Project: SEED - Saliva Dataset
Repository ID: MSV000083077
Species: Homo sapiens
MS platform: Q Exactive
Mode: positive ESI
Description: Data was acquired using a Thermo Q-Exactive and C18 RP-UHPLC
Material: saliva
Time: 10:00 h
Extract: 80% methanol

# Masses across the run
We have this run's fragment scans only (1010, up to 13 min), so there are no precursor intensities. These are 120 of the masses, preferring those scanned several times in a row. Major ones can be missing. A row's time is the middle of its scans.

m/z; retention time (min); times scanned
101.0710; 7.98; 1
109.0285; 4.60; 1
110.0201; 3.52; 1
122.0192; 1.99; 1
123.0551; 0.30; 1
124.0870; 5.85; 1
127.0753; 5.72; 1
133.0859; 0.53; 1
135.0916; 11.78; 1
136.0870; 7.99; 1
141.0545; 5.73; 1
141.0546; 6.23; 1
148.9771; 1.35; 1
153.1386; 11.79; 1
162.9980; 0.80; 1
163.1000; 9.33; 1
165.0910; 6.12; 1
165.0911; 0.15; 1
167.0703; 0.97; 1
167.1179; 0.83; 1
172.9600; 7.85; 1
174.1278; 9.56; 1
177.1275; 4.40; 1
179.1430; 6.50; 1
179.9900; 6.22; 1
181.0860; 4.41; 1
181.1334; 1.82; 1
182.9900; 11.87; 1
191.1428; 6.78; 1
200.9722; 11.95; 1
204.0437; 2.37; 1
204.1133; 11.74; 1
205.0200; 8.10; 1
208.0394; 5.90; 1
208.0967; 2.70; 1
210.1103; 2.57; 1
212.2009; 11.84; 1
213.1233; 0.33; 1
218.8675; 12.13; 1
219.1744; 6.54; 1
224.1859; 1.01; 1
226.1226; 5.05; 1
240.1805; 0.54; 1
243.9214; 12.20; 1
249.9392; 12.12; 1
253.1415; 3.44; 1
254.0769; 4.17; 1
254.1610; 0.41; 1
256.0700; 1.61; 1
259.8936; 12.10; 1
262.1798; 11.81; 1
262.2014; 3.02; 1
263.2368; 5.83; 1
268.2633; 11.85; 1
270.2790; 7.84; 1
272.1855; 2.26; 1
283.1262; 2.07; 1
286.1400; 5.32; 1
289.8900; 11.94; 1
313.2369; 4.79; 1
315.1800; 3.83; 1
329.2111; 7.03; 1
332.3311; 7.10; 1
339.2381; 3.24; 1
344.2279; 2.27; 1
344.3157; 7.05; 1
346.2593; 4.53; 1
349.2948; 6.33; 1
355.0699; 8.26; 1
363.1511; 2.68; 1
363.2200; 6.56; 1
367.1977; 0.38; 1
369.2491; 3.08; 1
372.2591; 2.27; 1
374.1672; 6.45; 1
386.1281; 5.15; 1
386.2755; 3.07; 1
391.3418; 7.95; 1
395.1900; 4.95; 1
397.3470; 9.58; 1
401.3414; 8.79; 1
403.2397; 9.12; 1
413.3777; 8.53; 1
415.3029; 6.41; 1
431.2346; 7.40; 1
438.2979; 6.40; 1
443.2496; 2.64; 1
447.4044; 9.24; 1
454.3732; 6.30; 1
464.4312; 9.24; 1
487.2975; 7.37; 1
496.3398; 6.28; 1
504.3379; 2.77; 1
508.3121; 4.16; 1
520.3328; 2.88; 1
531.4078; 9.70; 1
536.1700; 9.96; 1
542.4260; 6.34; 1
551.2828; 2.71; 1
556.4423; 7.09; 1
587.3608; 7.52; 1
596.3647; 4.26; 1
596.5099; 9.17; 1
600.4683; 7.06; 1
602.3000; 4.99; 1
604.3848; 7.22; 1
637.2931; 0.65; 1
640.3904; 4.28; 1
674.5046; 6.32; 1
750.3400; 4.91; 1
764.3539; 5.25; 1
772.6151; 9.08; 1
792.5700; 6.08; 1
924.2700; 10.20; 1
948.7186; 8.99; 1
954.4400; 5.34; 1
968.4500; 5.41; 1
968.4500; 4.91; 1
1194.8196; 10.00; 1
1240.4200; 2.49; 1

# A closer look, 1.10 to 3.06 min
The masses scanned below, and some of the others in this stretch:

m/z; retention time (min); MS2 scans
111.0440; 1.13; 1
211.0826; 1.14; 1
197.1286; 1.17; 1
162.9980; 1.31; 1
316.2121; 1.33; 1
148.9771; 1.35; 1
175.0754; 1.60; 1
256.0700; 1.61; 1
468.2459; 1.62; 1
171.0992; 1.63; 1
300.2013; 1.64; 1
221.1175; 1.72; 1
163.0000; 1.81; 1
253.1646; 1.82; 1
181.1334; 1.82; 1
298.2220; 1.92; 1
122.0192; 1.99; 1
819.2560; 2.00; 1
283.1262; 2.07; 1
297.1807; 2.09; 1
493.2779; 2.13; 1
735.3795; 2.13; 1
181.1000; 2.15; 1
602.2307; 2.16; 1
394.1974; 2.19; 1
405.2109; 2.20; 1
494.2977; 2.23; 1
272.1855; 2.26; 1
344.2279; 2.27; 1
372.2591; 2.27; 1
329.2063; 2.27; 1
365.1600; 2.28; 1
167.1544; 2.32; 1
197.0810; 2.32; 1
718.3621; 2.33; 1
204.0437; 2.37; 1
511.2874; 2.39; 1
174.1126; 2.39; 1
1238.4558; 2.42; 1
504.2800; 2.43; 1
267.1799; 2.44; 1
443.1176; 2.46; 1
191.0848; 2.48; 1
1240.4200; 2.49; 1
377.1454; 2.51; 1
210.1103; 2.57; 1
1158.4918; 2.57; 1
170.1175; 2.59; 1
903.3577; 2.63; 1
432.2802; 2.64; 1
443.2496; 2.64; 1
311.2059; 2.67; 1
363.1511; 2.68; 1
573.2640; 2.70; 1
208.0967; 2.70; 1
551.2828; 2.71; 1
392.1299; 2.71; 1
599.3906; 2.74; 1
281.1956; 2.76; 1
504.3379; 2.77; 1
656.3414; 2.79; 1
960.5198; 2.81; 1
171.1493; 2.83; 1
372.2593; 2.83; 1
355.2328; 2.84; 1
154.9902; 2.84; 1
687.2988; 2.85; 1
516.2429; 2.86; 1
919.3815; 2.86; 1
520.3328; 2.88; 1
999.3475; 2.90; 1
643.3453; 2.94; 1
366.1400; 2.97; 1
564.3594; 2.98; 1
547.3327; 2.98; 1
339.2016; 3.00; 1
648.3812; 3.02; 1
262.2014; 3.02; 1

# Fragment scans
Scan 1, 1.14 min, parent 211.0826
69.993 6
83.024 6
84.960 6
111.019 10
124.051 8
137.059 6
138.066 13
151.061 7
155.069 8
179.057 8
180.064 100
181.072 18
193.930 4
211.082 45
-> Likely formula C8H10N4O3 ([M+H]+, ion C8H11N4O3+). Confidence 0.87.
Assigned peaks:
211.082 C8H11N4O3+ precursor
181.072 C7H9N4O2+
180.064 C7H8N4O2+•
179.057 C7H7N4O2+
151.061 C6H7N4O+
138.066 C6H8N3O+
124.051 C5H6N3O+
111.019 C4H3N2O2+
83.024 C3H3N2O+
69.993 C2NO2+
Candidates for C8H10N4O3 [M+H]+, with the chance of each:
COn1c(=O)c2c(ncn2C)n(C)c1=O (in silico) (15%)
1-methoxy-3,8-dimethyl-7H-purine-2,6-dione, COn1c(=O)c2[nH]c(C)nc2n(C)c1=O (7%)
6-methoxy-1,4-dimethylpyrazolo[4,5-d]pyrimidine-5,7-dione, COn1c(=O)c2c(cnn2C)n(C)c1=O (5%)
other (73%)

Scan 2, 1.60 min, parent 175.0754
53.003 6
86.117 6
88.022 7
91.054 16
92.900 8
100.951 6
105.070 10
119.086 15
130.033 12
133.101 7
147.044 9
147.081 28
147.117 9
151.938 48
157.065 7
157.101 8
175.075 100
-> Tentative composition C11H11O2+.

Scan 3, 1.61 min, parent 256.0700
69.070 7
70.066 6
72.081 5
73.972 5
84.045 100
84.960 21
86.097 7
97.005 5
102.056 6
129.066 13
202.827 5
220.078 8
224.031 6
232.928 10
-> Low-mass fragments fit 129.066 C5H9N2O2+, 84.045 C4H6NO+, 72.081 C4H10N+, 69.070 C5H9+. Often a marker: 84.045 (glutamate or glutamine fragment); isomers are possible. Formula: undetermined. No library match.

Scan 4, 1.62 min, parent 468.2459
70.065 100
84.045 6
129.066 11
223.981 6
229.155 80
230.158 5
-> Ion formula C21H34N5O7+; adduct and structure open. Confidence 0.99.
Assigned peaks:
229.155 C11H21N2O3+
129.066 C5H9N2O2+
84.045 C4H6NO+
70.065 C4H8N+

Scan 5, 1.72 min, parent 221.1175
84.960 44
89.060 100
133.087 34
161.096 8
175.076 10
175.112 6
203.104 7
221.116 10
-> Ion formula C13H17O3+; adduct and structure open. Confidence 0.97.
Assigned peaks:
221.116 C13H17O3+ precursor
175.112 C12H15O+
175.076 C11H11O2+
161.096 C11H13O+

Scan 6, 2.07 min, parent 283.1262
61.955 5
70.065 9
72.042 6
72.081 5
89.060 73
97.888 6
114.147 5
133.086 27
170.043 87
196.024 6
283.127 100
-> Likely formula C11H20N2O5 ([M+Na]+, ion C11H20N2NaO5+). Confidence 0.95.
Assigned peaks:
283.127 C11H20N2NaO5+ precursor
170.043 C5H9NNaO4+
133.086 C6H13O3+
89.060 C4H9O2+
72.081 C4H10N+
70.065 C4H8N+
Candidates for C11H20N2O5 [M+Na]+, with the chance of each:
Isoleucylglutamate, CCC(C)C(N)C(=O)NC(CCC(=O)O)C(=O)O (7%)
Leu-Glu, CC(C)CC(N)C(=O)NC(CCC(=O)O)C(=O)O (5%)
other (88%)

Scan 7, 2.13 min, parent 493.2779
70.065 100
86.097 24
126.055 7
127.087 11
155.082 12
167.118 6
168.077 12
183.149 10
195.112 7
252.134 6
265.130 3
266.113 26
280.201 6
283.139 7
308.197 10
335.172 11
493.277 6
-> Tentative composition C23H37N6O6+. Confidence 0.51.
Assigned peaks:
493.277 C23H37N6O6+ precursor
335.172 C16H23N4O4+
308.197 C16H26N3O3+
280.201 C15H26N3O2+
266.113 C12H16N3O4+
252.134 C12H18N3O3+
195.112 C10H15N2O2+
183.149 C10H19N2O+
168.077 C7H10N3O2+
167.118 C9H15N2O+
155.082 C7H11N2O2+
127.087 C6H11N2O+
126.055 C6H8NO2+
86.097 C5H12N+
70.065 C4H8N+

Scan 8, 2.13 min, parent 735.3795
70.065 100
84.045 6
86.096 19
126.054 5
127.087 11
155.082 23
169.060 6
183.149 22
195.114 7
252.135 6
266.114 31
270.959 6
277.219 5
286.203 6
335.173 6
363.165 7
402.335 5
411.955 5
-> Low-mass fragments fit 155.082 C7H11N2O2+, 127.087 C6H11N2O+, 86.096 C5H12N+, 84.045 C4H6NO+, 70.065 C4H8N+. Often a marker: 86.096 (leucine or isoleucine immonium), 70.065 (proline immonium); isomers are possible. Formula: undetermined. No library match.

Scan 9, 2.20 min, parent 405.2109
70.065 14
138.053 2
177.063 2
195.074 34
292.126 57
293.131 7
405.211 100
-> Likely formula C18H30N4O5 ([M+Na]+, ion C18H30N4NaO5+). Confidence 0.97.
Assigned peaks:
405.211 C18H30N4NaO5+ precursor
292.126 C12H19N3NaO4+
195.074 C7H12N2NaO3+
177.063 C7H10N2NaO2+
70.065 C4H8N+
Candidates for C18H30N4O5 [M+Na]+, with the chance of each:
CC(C)CC(NC(=O)C1CCCN1C(=O)C1CCCN1C(=O)CN)C(=O)O (in silico) (9%)
CCC(C)C(NC(=O)C1CCCN1C(=O)C1CCCN1C(=O)CN)C(=O)O (in silico) (7%)
other (84%)

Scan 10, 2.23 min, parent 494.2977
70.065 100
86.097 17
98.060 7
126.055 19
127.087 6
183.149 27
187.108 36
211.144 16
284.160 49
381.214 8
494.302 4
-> Likely formula C24H39N5O6 ([M+H]+, ion C24H40N5O6+). Confidence 0.98. Class: Polypeptides.
Assigned peaks:
494.302 C24H40N5O6+ precursor
381.214 C18H29N4O5+
284.160 C13H22N3O4+
211.144 C11H19N2O2+
187.108 C8H15N2O3+
183.149 C10H19N2O+
127.087 C6H11N2O+
126.055 C6H8NO2+
98.060 C5H8NO+
86.097 C5H12N+
70.065 C4H8N+

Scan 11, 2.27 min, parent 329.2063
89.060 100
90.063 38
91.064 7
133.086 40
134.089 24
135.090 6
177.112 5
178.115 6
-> Low-mass fragments fit 133.086 C6H13O3+, 89.060 C4H9O2+. Often a marker: 133.086 (polyethylene glycol unit), 89.060 (polyethylene glycol unit); isomers are possible. Formula: undetermined. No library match.

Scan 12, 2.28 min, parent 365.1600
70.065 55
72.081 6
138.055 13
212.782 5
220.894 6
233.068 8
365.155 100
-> Low-mass fragments fit 138.055 C7H8NO2+, 72.081 C4H10N+, 70.065 C4H8N+. Often a marker: 70.065 (proline immonium); isomers are possible. Candidate ion formulas, none certain: C16H27N2NaO4P+, score 0.16. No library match.

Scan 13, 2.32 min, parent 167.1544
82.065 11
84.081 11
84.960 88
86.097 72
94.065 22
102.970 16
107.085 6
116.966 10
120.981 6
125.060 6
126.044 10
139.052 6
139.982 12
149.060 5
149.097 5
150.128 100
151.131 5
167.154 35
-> Ion formula C10H19N2+; adduct and structure open. Confidence 0.97.
Assigned peaks:
167.154 C10H19N2+ precursor
150.128 C10H16N+
107.085 C8H11+
94.065 C6H8N+
86.097 C5H12N+
84.081 C5H10N+
82.065 C5H8N+

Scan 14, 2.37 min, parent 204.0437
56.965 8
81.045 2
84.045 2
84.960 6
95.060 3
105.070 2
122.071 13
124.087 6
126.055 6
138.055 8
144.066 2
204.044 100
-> Ion formula C6H10N3O3S+; adduct and structure open. This ion alone may not settle the call. Confidence 0.97.
Assigned peaks:
204.044 C6H10N3O3S+ precursor
144.066 C6H10NO3+
126.055 C6H8NO2+
124.087 C6H10N3+
122.071 C6H8N3+
95.060 C5H7N2+
84.045 C4H6NO+
81.045 C4H5N2+

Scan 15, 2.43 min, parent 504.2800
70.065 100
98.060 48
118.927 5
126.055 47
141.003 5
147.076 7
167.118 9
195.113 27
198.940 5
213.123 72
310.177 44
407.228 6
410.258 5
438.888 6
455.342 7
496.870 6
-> Likely formula C25H37N5O6 ([M+H]+, ion C25H38N5O6+). Confidence 0.97.
Assigned peaks:
407.228 C20H31N4O5+
310.177 C15H24N3O4+
213.123 C10H17N2O3+
195.113 C10H15N2O2+
167.118 C9H15N2O+
147.076 C5H11N2O3+
126.055 C6H8NO2+
98.060 C5H8NO+
70.065 C4H8N+
Candidates for C25H37N5O6 [M+H]+, with the chance of each:
O=C(O)C1CCCN1C(=O)C1CCCN1C(=O)C1CCCN1C(=O)C1CCCN1C(=O)C1CCCN1 (53%)
other (47%)

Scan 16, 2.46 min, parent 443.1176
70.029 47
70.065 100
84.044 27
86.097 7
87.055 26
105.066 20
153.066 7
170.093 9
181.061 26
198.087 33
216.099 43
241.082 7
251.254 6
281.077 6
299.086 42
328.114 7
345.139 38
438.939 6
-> Likely formula C13H23N4O11P ([M+H]+, ion C13H24N4O11P+). Confidence 0.96.
Assigned peaks:
281.077 C12H13N2O6+
241.082 C10H13N2O5+
216.099 C6H19NO5P+
198.087 C8H12N3O3+
181.061 C8H9N2O3+
170.093 C7H12N3O2+
153.066 C7H9N2O2+
105.066 C3H9N2O2+
87.055 C3H7N2O+
86.097 C5H12N+
84.044 C4H6NO+
70.065 C4H8N+
70.029 C3H4NO+
Candidates for C13H23N4O11P [M+H]+, with the chance of each:
NC(=O)CCC(NC(=O)C(N)COP(=O)(O)O)C(=O)NC(CCC(=O)O)C(=O)O (in silico) (22%)
other (78%)

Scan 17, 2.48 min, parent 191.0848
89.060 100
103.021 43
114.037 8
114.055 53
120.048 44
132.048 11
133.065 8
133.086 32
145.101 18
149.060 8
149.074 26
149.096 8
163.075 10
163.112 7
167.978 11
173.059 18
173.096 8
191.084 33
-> Likely formula C7H14N2O2S ([M+H]+, ion C7H15N2O2S+). Confidence 0.93. Class: Carboxylic acids and derivatives.
Assigned peaks:
191.084 C7H15N2O2S+ precursor
149.074 C5H13N2OS+
132.048 C5H10NOS+
120.048 C4H10NOS+
114.055 C5H8NO2+
114.037 C5H8NS+
103.021 C4H7OS+

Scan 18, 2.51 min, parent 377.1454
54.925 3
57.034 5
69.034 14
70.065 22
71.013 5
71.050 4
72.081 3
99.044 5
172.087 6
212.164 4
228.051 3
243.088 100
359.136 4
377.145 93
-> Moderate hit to Riboflavin, Cc1cc2nc3c(O)nc(=O)nc-3n(CC(O)C(O)C(O)CO)c2cc1C; C17H20N4O6 as [M+H]+. The formula is firmer than the structure.
Assigned peaks:
377.145 C17H21N4O6+ precursor
359.136 C17H19N4O5+
243.088 C12H11N4O2+
172.087 C10H10N3+
99.044 C5H7O2+
71.050 C4H7O+
71.013 C3H3O2+
69.034 C4H5O+
57.034 C3H5O+

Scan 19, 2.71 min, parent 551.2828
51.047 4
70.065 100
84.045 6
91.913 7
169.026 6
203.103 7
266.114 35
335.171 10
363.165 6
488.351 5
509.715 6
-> Likely formula C25H38N6O8 ([M+H]+, ion C25H39N6O8+). Confidence 0.95.
Assigned peaks:
266.114 C12H16N3O4+
84.045 C4H6NO+
70.065 C4H8N+

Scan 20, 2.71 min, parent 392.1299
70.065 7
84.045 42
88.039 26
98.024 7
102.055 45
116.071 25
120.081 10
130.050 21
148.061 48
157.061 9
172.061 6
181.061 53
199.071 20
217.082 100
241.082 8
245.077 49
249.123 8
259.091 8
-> Tentatively Asp-Glu-Glu, NC(CC(=O)O)C(=O)NC(CCC(=O)O)C(=O)NC(CCC(=O)O)C(=O)O or a related isomer (C14H21N3O10, [M+H]+). Confidence 0.51.
Assigned peaks:
249.123 C13H17N2O3+
245.077 C9H13N2O6+
241.082 C10H13N2O5+
217.082 C8H13N2O5+
199.071 C8H11N2O4+
181.061 C8H9N2O3+
172.061 C7H10NO4+
157.061 C6H9N2O3+
148.061 C5H10NO4+
130.050 C5H8NO3+
120.081 C8H10N+
116.071 C5H10NO2+
102.055 C4H8NO2+
98.024 C4H4NO2+
88.039 C3H6NO2+
84.045 C4H6NO+
70.065 C4H8N+
Candidates for C14H21N3O10 [M+H]+, with the chance of each:
Asp-Glu-Glu, NC(CC(=O)O)C(=O)NC(CCC(=O)O)C(=O)NC(CCC(=O)O)C(=O)O (29%)
other (71%)

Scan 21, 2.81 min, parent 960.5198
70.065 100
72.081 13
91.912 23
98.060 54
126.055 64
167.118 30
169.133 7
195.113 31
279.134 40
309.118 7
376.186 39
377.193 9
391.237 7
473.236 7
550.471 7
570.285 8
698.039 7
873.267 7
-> Tentative composition C49H70N9O11+. Confidence 0.58.
Assigned peaks:
550.471 C31H60N5O3+
391.237 C25H31N2O2+
376.186 C19H26N3O5+
309.118 C12H21O9+
279.134 C14H19N2O4+
195.113 C10H15N2O2+
169.133 C9H17N2O+
167.118 C9H15N2O+
126.055 C6H8NO2+
98.060 C5H8NO+
72.081 C4H10N+
70.065 C4H8N+

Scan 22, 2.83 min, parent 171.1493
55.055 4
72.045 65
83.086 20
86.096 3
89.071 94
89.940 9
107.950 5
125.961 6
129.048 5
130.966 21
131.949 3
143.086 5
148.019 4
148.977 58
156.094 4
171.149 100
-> [M+H]+ of C9H18N2O; best candidate, uncertain: 3-Cyclohexyl-1,1-dimethylurea, CN(C)C(=O)NC1CCCCC1. Confidence 0.59.
Assigned peaks:
171.149 C9H19N2O+ precursor
89.071 C3H9N2O+
83.086 C6H11+
72.045 C3H6NO+
55.055 C4H7+
Candidates for C9H18N2O [M+H]+, with the chance of each:
3-Cyclohexyl-1,1-dimethylurea, CN(C)C(=O)NC1CCCCC1 (59%)
other (41%)

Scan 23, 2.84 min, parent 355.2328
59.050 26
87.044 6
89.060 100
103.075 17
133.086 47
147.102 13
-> Likely formula C16H34O8 ([M+H]+, ion C16H35O8+). Confidence 0.99.
Assigned peaks:
147.102 C7H15O3+
133.086 C6H13O3+
103.075 C5H11O2+
89.060 C4H9O2+
87.044 C4H7O2+
59.050 C3H7O+
Candidates for C16H34O8 [M+H]+, with the chance of each:
COCCOCCOCCOCCOCCOCCOCCOC (23%)
COCCOCCOCCOCCOCCOCCOCCCO (5%)
other (72%)

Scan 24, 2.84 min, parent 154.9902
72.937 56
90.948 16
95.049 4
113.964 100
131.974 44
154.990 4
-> Reads as inorganic or metal-containing ion. Confidence 0.80.

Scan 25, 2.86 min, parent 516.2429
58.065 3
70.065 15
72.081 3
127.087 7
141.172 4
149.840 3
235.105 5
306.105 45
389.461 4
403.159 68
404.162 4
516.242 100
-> Likely formula C23H35N5O7 ([M+Na]+, ion C23H35N5NaO7+). Confidence 0.98.
Assigned peaks:
516.242 C23H35N5NaO7+ precursor
403.159 C17H24N4NaO6+
235.105 C10H16N2NaO3+
127.087 C6H11N2O+
72.081 C4H10N+
70.065 C4H8N+
58.065 C3H8N+

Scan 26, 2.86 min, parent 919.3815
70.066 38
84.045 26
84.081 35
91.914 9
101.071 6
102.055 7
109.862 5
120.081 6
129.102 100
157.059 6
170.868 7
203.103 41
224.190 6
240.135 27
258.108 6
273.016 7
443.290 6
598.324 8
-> Low-mass fragments fit 129.102 C6H13N2O+, 120.081 C8H10N+, 102.055 C4H8NO2+, 101.071 C4H9N2O+, 84.081 C5H10N+, 84.045 C4H6NO+, 70.066 C4H8N+. Often a marker: 84.081 (lysine or pipecolate immonium), 84.045 (glutamate or glutamine fragment), 70.066 (proline immonium); isomers are possible. Formula: undetermined. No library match.

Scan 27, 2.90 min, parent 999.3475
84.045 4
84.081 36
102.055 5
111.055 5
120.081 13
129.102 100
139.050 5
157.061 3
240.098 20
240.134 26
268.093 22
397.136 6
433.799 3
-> Low-mass fragments fit 129.102 C6H13N2O+, 120.081 C8H10N+, 102.055 C4H8NO2+, 84.081 C5H10N+. Often a marker: 84.081 (lysine or pipecolate immonium); isomers are possible. Formula: undetermined. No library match.

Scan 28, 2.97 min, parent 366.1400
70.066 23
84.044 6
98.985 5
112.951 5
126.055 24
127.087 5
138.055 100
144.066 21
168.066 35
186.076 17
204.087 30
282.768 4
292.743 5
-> Tentatively Gal.beta.1-4GlcNAc, CC(=O)NC1C(O)OC(CO)C(OC2OC(CO)C(O)C(O)C2O)C1O or a related isomer (C14H25NO11, [M+H-H2O]+). Confidence 0.64.
Assigned peaks:
204.087 C8H14NO5+
186.076 C8H12NO4+
168.066 C8H10NO3+
144.066 C6H10NO3+
138.055 C7H8NO2+
126.055 C6H8NO2+
84.044 C4H6NO+
70.066 C4H8N+

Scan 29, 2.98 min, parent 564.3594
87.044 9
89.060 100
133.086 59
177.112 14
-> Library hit: dodecaethylene glycol; C24H50O13; [M+NH4]+; C(COCCOCCOCCOCCOCCOCCOCCOCCO)OCCOCCOCCO.
Assigned peaks:
177.112 C8H17O4+
133.086 C6H13O3+
89.060 C4H9O2+
87.044 C4H7O2+

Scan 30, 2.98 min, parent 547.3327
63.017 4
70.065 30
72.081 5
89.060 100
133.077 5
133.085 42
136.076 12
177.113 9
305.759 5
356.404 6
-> Comes out with scan 29, and together they fit one molecule, C24H50O13, as [M+NH4]+ there and [M+H]+ here. Without that clue: Low-mass fragments fit 136.076 C8H10NO+, 89.060 C4H9O2+, 72.081 C4H10N+, 70.065 C4H8N+. Often a marker: 89.060 (polyethylene glycol unit), 70.065 (proline immonium); isomers are possible. Formula: undetermined. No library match.

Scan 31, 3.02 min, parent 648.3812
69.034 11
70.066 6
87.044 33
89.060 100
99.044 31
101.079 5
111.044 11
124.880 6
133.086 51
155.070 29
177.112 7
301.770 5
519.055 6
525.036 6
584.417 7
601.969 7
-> Likely formula C28H54O15 ([M+NH4]+, ion C28H58NO15+). Confidence 0.84.
Assigned peaks:
177.112 C8H17O4+
155.070 C8H11O3+
133.086 C6H13O3+
111.044 C6H7O2+
99.044 C5H7O2+
89.060 C4H9O2+
87.044 C4H7O2+
69.034 C4H5O+
Candidates for C28H54O15 [M+NH4]+, with the chance of each:
O=C(O)CCCCC(=O)OCCOCCOCCOCCOCCOCCOCCOCCOCCOCCOCCO (20%)
OCCOCCOCCOCCOCCOCCOC1COC2C(OCCOCCOCCOCCOCCO)COC12 (in silico) (5%)
other (75%)

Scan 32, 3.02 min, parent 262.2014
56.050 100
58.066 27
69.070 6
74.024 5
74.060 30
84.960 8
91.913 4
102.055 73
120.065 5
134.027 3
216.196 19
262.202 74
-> Likely formula C13H27NO4 ([M+H]+, ion C13H28NO4+). Confidence 1.00. Class: Carboxylic acids and derivatives.
Assigned peaks:
262.202 C13H28NO4+ precursor
216.196 C12H26NO2+
120.065 C4H10NO3+
102.055 C4H8NO2+
74.060 C3H8NO+
74.024 C2H4NO2+
69.070 C5H9+
58.066 C3H8N+
56.050 C3H6N+
Candidates for C13H27NO4 [M+H]+, with the chance of each:
NC(CCOCCCCCCCCCO)C(=O)O (in silico) (10%)
other (90%)

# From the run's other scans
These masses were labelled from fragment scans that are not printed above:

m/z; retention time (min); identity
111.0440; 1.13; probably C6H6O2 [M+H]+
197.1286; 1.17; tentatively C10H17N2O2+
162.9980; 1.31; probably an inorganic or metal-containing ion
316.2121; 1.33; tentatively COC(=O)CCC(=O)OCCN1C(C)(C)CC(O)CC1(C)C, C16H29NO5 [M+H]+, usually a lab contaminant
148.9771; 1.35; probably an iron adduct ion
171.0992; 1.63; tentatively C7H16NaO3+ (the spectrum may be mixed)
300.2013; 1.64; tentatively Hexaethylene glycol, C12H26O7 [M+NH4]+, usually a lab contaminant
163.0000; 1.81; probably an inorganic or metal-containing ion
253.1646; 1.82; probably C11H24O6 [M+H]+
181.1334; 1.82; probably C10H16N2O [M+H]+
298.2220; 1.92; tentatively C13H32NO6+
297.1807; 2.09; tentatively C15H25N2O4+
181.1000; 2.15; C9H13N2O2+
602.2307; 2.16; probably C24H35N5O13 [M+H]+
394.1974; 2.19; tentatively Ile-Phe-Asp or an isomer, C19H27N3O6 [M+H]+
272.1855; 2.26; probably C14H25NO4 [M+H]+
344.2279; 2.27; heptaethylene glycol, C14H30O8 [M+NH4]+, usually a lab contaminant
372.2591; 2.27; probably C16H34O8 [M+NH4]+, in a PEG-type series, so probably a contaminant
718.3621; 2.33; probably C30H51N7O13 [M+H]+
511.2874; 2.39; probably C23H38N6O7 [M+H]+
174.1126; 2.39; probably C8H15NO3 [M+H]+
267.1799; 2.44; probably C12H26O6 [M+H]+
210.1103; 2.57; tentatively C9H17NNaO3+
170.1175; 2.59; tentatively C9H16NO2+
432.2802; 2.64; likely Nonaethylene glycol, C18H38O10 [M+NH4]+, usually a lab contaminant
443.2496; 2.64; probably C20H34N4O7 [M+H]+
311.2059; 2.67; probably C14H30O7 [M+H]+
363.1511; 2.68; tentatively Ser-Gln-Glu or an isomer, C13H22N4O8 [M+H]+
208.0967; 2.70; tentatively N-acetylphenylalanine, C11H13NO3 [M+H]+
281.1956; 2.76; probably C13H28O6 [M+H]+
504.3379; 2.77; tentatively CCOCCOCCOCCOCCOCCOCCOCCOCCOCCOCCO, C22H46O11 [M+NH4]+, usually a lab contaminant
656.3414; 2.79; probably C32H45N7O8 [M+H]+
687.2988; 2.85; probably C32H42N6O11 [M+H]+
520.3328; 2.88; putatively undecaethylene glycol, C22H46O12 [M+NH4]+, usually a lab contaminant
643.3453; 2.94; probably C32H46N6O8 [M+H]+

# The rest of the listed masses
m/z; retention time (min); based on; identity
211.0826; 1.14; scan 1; probably C8H10N4O3 [M+H]+
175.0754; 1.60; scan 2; tentatively C11H11O2+
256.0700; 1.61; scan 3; unknown
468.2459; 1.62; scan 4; C21H34N5O7+
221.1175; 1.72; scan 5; C13H17O3+
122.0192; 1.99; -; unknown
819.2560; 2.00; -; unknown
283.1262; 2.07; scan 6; probably C11H20N2O5 [M+Na]+
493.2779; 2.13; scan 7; tentatively C23H37N6O6+
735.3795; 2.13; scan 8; unknown
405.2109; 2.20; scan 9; probably C18H30N4O5 [M+Na]+
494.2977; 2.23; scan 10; probably C24H39N5O6 [M+H]+
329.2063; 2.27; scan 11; unknown
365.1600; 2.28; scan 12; unknown
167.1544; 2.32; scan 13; C10H19N2+
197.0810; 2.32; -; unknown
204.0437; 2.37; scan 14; probably C6H10N3O3S+
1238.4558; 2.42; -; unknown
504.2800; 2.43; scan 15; probably C25H37N5O6 [M+H]+
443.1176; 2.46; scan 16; probably C13H23N4O11P [M+H]+
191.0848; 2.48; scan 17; probably C7H14N2O2S [M+H]+
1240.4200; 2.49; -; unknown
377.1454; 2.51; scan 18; tentatively Riboflavin or an isomer, C17H20N4O6 [M+H]+
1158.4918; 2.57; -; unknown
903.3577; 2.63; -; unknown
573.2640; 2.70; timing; probably [M+Na]+ of the molecule that gives 551.2828 (C25H38N6O8)
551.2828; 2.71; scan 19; probably C25H38N6O8 [M+H]+
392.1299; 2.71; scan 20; tentatively Asp-Glu-Glu or an isomer, C14H21N3O10 [M+H]+
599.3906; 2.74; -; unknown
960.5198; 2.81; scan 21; tentatively C49H70N9O11+
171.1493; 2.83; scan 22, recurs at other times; tentatively 3-Cyclohexyl-1,1-dimethylurea, C9H18N2O [M+H]+ (perhaps background, or a peak's tail)
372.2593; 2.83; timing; probably [M+NH4]+ of the molecule that gives 355.2328 (C16H34O8)
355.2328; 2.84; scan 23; probably C16H34O8 [M+H]+
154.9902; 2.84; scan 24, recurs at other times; probably an inorganic or metal-containing ion (perhaps background, or a peak's tail)
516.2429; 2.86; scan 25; probably C23H35N5O7 [M+Na]+
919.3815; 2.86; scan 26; unknown
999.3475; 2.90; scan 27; unknown
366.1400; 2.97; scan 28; tentatively Gal.beta.1-4GlcNAc or an isomer, C14H25NO11 [M+H-H2O]+
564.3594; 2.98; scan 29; putatively dodecaethylene glycol, C24H50O13 [M+NH4]+, usually a lab contaminant
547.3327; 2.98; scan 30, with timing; probably [M+H]+ of the molecule that gives 564.3594 (putatively dodecaethylene glycol), usually a lab contaminant
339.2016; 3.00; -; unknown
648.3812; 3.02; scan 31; probably C28H54O15 [M+NH4]+
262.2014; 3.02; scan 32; probably C13H27NO4 [M+H]+

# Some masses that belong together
- At 2.71 min, 2 masses probably come from one molecule, C25H38N6O8: 551.2828 [M+H]+ and 573.2640 [M+Na]+.
- At 2.84 min, 2 masses probably come from one molecule, C16H34O8: 355.2328 [M+H]+ and 372.2593 [M+NH4]+.
- At 2.98 min, 2 masses probably come from one molecule, putatively dodecaethylene glycol (C24H50O13), usually a lab contaminant: 564.3594 [M+NH4]+ and 547.3327 [M+H]+.